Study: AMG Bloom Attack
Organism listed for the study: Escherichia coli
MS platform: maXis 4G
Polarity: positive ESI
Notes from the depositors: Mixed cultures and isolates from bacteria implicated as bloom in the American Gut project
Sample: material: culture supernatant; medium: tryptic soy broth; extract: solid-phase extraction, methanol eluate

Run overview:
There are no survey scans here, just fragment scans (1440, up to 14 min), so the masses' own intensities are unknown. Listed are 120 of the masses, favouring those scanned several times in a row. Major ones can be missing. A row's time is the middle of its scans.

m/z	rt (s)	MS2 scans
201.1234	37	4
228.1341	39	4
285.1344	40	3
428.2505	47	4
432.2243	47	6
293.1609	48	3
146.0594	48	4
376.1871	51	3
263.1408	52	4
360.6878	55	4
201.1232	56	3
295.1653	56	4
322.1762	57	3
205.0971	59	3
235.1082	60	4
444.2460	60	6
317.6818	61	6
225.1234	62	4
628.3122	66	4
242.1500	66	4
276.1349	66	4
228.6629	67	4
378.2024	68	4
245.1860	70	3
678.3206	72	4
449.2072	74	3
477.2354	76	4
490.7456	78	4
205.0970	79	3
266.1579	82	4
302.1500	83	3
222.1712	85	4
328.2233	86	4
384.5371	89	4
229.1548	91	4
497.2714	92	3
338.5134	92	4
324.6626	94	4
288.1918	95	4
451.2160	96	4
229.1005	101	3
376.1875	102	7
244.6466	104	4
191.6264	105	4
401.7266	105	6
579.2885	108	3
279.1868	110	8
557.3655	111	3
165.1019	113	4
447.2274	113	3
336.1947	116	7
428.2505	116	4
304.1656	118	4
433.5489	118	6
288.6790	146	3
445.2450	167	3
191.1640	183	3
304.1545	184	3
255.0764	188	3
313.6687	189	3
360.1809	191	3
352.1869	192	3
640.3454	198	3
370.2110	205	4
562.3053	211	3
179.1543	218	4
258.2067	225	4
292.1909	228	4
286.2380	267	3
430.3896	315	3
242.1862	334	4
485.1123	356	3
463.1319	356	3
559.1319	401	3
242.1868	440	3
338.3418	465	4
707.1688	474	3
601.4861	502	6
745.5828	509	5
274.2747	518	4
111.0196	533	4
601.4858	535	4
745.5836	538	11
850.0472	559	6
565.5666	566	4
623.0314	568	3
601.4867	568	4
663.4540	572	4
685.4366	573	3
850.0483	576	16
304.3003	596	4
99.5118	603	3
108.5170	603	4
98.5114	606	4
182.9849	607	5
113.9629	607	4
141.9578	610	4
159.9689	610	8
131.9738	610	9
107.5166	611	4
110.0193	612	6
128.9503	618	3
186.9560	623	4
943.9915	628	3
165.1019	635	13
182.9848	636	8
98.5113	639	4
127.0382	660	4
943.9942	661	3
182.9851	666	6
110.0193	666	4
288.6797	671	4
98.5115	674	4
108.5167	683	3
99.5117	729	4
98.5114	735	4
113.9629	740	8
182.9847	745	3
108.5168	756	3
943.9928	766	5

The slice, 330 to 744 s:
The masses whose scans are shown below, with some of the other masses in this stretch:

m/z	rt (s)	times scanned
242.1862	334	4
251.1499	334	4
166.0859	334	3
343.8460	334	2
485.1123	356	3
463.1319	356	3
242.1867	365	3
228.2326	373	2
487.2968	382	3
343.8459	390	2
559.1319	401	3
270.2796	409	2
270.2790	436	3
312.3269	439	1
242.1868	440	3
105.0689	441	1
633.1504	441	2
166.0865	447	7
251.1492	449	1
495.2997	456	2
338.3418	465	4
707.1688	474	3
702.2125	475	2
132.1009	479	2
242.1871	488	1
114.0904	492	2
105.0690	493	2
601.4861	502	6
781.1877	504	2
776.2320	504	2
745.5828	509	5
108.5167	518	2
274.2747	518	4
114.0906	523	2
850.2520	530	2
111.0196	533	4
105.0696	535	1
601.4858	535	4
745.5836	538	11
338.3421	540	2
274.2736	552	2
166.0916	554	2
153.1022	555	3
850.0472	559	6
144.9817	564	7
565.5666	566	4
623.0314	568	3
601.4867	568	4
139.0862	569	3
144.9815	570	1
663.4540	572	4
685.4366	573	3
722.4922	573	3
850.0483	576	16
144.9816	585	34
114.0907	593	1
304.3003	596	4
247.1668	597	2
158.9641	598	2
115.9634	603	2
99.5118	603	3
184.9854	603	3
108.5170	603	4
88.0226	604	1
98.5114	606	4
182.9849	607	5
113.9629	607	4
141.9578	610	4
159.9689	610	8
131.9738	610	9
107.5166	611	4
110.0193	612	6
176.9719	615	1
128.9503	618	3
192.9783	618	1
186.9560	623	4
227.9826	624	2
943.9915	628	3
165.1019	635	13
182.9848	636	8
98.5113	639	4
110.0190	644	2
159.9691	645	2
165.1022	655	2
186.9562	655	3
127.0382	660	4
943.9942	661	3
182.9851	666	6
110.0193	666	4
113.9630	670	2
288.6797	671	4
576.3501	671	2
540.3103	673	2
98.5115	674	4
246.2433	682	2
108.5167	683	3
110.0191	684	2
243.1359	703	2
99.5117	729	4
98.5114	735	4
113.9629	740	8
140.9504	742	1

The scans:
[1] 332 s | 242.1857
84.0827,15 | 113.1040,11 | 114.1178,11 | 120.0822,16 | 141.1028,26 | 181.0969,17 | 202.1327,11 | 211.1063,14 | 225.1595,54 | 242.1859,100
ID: Best ion formula, uncertain: C12H24N3O2+. This scan alone may not settle the call.

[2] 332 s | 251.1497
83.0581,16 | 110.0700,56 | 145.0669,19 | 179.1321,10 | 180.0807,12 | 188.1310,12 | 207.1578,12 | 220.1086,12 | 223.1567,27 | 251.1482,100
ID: Best ion formula, uncertain: C12H19N4O2+. This scan alone may not settle the call.

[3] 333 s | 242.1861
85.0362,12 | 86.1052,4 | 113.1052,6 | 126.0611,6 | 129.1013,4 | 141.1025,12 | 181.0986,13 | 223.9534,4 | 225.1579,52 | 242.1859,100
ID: Best ion formula, uncertain: C12H24N3O2+. This scan alone may not settle the call. Estimated probability 0.73.
Peaks: 129.1013: C6H13N2O+ | 141.1025: C7H13N2O+ | 225.1579: C12H21N2O2+ (loss of NH3) | 242.1859: C12H24N3O2+ (precursor)

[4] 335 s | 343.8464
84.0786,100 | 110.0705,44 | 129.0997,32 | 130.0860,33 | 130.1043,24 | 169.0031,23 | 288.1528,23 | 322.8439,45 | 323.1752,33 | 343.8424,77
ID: Fragments with one fitting formula: 130.0860 C6H12NO2+, 110.0705 C5H8N3+. Often a marker: 110.0705 (histidine immonium); isomers are possible. Formula: undetermined. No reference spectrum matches.

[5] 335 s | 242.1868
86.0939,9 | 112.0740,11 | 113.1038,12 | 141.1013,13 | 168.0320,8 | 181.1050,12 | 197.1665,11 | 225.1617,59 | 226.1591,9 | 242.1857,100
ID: Best ion formula, uncertain: C12H24N3O2+. This scan alone may not settle the call.

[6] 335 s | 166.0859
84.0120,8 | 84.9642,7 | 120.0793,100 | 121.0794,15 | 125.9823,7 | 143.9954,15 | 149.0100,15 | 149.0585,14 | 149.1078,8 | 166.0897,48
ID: Ion C9H12NO2+, likely [M+H]+ of C9H11NO2; structure open. This scan alone may not settle the call. Estimated probability 0.85.
Peaks: 120.0793: C8H10N+ (loss of CH2O2) | 149.0585: C9H9O2+ (loss of NH3)
Chance of each structure: Phenylalanine, NC(Cc1ccccc1)C(=O)O as [M+H]+, p=12% | Cinnamic acid, O=C(O)C=Cc1ccccc1 as [M+NH4]+, p=6% | not listed, p=82%

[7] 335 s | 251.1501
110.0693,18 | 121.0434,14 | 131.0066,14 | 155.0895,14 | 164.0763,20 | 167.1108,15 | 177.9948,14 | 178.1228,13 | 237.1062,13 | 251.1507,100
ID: Best ion formula, uncertain: C12H19N4O2+. This scan alone may not settle the call. Much of the strong signal is not assigned to this ion.

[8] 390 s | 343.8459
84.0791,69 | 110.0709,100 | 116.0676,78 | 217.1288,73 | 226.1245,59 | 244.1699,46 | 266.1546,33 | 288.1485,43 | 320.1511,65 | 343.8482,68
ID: Fragments with one fitting formula: 110.0709 C5H8N3+. Often a marker: 110.0709 (histidine immonium); isomers are possible. Formula: undetermined. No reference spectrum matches.

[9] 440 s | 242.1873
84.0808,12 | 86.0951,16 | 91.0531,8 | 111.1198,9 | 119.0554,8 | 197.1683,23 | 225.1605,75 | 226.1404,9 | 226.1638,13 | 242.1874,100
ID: Losses from the precursor: NH3 to 225.1605. Fragments with one fitting formula: 84.0808 C5H10N+. Often a marker: 84.0808 (lysine or pipecolate immonium); isomers are possible. Formula: undetermined. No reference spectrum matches.

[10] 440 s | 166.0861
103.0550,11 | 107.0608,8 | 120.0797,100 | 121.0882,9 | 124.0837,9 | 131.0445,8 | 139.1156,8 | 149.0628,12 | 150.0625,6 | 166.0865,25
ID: Likely Phenylalanine, NC(Cc1ccccc1)C(=O)O (C9H11NO2, [M+H]+). Estimated probability 0.82. Class: Carboxylic acids and derivatives. This scan alone may not settle the call.
Peaks: 120.0797: C8H10N+ phenylalanine immonium | 166.0865: C9H12NO2+ (precursor)
Chance of each structure for C9H11NO2 [M+H]+: Phenylalanine, NC(Cc1ccccc1)C(=O)O, p=82% | not listed, p=18%

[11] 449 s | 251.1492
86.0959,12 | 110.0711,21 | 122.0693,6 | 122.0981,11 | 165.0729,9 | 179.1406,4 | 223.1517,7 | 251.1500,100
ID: Fragments with one fitting formula: 110.0711 C5H8N3+, 86.0959 C5H12N+. Often a marker: 110.0711 (histidine immonium), 86.0959 (leucine or isoleucine immonium); isomers are possible. Formula: undetermined. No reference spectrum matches.

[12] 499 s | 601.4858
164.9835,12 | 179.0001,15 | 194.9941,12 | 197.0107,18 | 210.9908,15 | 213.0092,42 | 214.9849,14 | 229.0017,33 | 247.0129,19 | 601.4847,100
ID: Formula: undetermined. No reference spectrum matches.

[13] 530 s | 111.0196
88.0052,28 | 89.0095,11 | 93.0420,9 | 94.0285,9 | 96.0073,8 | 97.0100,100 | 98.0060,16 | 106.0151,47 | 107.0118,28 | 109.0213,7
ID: Fragments with one fitting formula: 96.0073 C4H2NO2+. Formula: undetermined. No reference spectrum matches.

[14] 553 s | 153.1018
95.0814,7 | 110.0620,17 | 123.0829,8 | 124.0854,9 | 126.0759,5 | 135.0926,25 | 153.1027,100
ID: Best ion formula, uncertain: C8H13N2O+. This scan alone may not settle the call.

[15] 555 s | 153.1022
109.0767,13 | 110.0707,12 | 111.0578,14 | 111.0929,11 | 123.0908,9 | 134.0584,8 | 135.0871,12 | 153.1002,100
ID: Best ion formula, uncertain: C8H13N2O+.

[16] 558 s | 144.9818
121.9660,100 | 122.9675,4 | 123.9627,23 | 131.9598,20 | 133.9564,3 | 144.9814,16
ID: Likely inorganic or metal-containing ion. Estimated probability 0.80.

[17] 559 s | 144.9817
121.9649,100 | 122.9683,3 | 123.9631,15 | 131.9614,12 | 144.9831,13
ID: Likely inorganic or metal-containing ion. Estimated probability 0.80.

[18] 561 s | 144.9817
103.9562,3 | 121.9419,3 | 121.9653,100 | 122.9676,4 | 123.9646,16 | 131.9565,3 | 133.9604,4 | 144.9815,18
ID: Likely inorganic or metal-containing ion. Estimated probability 0.80.

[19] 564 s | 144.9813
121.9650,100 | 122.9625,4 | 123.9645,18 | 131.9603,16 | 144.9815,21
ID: Likely inorganic or metal-containing ion. Estimated probability 0.80.

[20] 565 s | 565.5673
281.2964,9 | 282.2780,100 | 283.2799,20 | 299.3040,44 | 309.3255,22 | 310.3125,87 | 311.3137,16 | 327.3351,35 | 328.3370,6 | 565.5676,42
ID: Likely N-[2-(hexadecanoylamino)ethyl]octadecanamide, CCCCCCCCCCCCCCCCCC(=O)NCCNC(=O)CCCCCCCCCCCCCCC or a close isomer (C36H72N2O2, [M+H]+). Estimated probability 0.74. Class: Fatty Acyls. This scan alone may not settle the call.
Peaks: 282.2780: C18H36NO+ | 299.3040: C18H39N2O+ | 309.3255: C20H41N2+ | 327.3351: C20H43N2O+ | 565.5676: C36H73N2O2+ (precursor)

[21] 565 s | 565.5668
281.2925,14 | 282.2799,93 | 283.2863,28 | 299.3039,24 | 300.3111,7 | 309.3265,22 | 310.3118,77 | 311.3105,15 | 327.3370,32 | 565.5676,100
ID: The ion is C36H73N2O2+. This scan alone may not settle the call.

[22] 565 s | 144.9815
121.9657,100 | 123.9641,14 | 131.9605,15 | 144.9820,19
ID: Likely inorganic or metal-containing ion. Estimated probability 0.80.

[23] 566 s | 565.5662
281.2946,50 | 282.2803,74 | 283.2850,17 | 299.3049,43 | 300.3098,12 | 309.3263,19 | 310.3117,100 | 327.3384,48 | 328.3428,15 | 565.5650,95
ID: The ion is C36H73N2O2+. This scan alone may not settle the call.

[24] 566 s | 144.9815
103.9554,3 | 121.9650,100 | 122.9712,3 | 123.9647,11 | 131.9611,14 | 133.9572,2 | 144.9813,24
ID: Likely inorganic or metal-containing ion. Estimated probability 0.80.

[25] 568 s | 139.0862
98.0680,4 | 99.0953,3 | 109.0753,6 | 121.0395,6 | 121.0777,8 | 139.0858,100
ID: Best ion formula, uncertain: C7H11N2O+. This scan alone may not settle the call.

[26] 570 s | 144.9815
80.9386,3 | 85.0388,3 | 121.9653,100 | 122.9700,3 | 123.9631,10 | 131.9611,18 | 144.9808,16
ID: Likely inorganic or metal-containing ion. Estimated probability 0.80.

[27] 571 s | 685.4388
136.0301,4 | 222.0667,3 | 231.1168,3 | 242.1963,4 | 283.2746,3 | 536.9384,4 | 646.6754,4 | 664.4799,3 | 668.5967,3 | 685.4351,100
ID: Best ion formula, uncertain: C42H63NaO4P+. Another ion of the same compound would help confirm this.

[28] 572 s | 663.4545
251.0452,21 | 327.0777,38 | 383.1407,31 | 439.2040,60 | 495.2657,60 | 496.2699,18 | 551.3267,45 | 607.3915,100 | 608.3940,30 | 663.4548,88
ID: The ion is C42H64O4P+.

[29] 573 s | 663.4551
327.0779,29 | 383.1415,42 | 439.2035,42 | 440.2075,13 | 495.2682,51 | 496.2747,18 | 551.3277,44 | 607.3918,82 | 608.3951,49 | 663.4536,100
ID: The ion is C42H64O4P+.

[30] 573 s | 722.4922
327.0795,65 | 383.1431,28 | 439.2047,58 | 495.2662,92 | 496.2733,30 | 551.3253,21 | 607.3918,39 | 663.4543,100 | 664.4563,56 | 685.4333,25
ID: Best ion formula, uncertain: C44H69NO5P+.

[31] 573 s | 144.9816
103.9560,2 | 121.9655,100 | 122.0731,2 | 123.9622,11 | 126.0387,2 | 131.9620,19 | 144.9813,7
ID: Likely inorganic or metal-containing ion. Estimated probability 0.80.

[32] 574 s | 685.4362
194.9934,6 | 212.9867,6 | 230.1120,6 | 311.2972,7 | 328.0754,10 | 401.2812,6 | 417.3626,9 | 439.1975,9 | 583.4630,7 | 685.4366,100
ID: The ion is C42H63NaO4P+. Another ion of the same compound would help confirm this.

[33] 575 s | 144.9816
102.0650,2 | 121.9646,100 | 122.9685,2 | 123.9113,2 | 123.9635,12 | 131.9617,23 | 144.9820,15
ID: Likely inorganic or metal-containing ion. Estimated probability 0.80.

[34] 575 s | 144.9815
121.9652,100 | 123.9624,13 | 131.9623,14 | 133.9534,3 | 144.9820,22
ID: Likely inorganic or metal-containing ion. Estimated probability 0.80.

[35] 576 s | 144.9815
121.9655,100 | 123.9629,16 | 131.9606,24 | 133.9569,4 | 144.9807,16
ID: Likely inorganic or metal-containing ion. Estimated probability 0.80.

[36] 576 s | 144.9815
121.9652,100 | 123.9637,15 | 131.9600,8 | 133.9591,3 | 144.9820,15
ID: Likely inorganic or metal-containing ion. Estimated probability 0.80.

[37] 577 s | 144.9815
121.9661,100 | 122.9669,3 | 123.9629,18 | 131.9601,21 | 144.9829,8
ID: Likely inorganic or metal-containing ion. Estimated probability 0.80.

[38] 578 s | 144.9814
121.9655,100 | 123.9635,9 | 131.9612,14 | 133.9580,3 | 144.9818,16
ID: Likely inorganic or metal-containing ion. Estimated probability 0.80.

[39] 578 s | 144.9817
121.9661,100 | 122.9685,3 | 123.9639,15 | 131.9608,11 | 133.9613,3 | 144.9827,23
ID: Likely inorganic or metal-containing ion. Estimated probability 0.80.

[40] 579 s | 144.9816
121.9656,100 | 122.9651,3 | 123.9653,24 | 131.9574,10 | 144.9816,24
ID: Likely inorganic or metal-containing ion. Estimated probability 0.80.

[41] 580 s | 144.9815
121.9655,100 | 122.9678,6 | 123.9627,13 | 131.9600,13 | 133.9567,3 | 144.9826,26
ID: Likely inorganic or metal-containing ion. Estimated probability 0.80.

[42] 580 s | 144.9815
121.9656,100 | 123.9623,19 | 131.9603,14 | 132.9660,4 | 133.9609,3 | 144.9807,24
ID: Likely inorganic or metal-containing ion. Estimated probability 0.80.

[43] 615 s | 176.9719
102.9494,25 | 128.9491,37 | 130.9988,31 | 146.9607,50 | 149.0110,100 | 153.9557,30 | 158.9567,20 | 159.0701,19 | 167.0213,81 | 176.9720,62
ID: Likely inorganic or metal-containing ion. Estimated probability 0.65.

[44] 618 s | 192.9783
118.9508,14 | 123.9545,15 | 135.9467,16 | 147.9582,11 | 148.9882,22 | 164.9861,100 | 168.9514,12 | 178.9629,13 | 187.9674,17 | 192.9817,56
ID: Likely inorganic or metal-containing ion. Estimated probability 0.65.

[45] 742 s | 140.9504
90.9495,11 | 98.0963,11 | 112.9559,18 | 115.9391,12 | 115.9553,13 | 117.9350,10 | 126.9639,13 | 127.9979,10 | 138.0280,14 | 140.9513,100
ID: Likely inorganic or metal-containing ion. Estimated probability 0.65.

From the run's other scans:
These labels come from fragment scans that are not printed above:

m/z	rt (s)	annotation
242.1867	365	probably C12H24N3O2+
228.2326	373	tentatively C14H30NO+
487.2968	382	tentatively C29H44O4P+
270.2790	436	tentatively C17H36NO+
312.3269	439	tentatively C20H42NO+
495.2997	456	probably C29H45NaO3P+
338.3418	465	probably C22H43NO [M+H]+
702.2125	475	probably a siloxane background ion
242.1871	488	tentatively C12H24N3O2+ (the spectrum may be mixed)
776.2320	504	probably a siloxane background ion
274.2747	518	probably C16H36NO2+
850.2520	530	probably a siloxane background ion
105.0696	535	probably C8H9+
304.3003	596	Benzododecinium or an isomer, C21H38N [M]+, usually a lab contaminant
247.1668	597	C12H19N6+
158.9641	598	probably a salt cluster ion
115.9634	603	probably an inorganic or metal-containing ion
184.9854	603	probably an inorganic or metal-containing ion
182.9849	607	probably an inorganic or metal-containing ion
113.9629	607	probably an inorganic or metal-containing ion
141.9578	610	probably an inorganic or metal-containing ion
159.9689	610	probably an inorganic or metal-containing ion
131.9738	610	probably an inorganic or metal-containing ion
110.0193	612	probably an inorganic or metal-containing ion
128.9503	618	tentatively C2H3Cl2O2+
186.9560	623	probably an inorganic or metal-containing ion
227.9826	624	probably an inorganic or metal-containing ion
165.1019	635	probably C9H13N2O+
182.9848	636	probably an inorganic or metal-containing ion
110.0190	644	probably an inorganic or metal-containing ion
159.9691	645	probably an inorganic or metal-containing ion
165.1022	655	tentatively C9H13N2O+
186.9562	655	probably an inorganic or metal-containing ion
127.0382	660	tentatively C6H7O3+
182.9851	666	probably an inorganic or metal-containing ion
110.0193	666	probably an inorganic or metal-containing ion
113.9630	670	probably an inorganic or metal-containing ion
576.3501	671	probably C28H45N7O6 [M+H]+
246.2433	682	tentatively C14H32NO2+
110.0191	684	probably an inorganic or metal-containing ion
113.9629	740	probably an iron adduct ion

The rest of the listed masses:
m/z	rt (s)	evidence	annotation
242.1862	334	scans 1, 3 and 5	tentatively C12H24N3O2+
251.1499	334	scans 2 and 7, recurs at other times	tentatively C12H19N4O2+ (perhaps background, or a peak's tail)
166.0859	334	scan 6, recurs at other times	probably C9H11NO2 [M+H]+ (perhaps background, or a peak's tail)
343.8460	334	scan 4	no label
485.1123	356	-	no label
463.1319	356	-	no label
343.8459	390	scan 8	no label
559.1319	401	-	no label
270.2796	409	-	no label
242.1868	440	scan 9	no label
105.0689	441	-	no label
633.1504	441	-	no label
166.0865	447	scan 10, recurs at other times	likely Phenylalanine, C9H11NO2 [M+H]+ (perhaps background, or a peak's tail)
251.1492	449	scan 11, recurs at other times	no label (perhaps background, or a peak's tail)
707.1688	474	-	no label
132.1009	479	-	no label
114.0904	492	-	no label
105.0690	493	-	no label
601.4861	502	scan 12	no label
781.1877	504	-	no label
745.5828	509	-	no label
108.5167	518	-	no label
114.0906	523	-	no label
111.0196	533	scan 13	no label
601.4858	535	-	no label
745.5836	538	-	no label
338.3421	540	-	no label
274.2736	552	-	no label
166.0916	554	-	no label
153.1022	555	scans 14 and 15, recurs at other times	tentatively C8H13N2O+ (perhaps background, or a peak's tail)
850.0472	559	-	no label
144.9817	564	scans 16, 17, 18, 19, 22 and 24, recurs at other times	probably an inorganic or metal-containing ion (perhaps background, or a peak's tail)
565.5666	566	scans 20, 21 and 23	likely N-[2-(hexadecanoylamino)ethyl]octadecanamide or an isomer, C36H72N2O2 [M+H]+, usually a lab contaminant
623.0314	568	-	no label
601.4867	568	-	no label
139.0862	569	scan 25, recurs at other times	tentatively C7H11N2O+ (perhaps background, or a peak's tail)
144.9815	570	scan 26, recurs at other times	probably an inorganic or metal-containing ion (perhaps background, or a peak's tail)
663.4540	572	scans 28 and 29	probably C42H64O4P+
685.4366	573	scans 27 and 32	tentatively C42H63NaO4P+
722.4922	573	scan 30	tentatively C44H69NO5P+
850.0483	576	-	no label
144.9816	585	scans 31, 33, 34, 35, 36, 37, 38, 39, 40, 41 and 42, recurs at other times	probably an inorganic or metal-containing ion (perhaps background, or a peak's tail)
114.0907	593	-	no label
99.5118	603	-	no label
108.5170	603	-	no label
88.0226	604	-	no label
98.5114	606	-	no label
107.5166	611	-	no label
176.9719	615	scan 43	probably an inorganic or metal-containing ion
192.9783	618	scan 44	probably an inorganic or metal-containing ion
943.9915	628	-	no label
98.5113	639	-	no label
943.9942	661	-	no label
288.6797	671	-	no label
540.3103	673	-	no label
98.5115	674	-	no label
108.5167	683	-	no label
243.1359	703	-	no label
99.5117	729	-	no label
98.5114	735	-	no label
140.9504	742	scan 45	probably an inorganic or metal-containing ion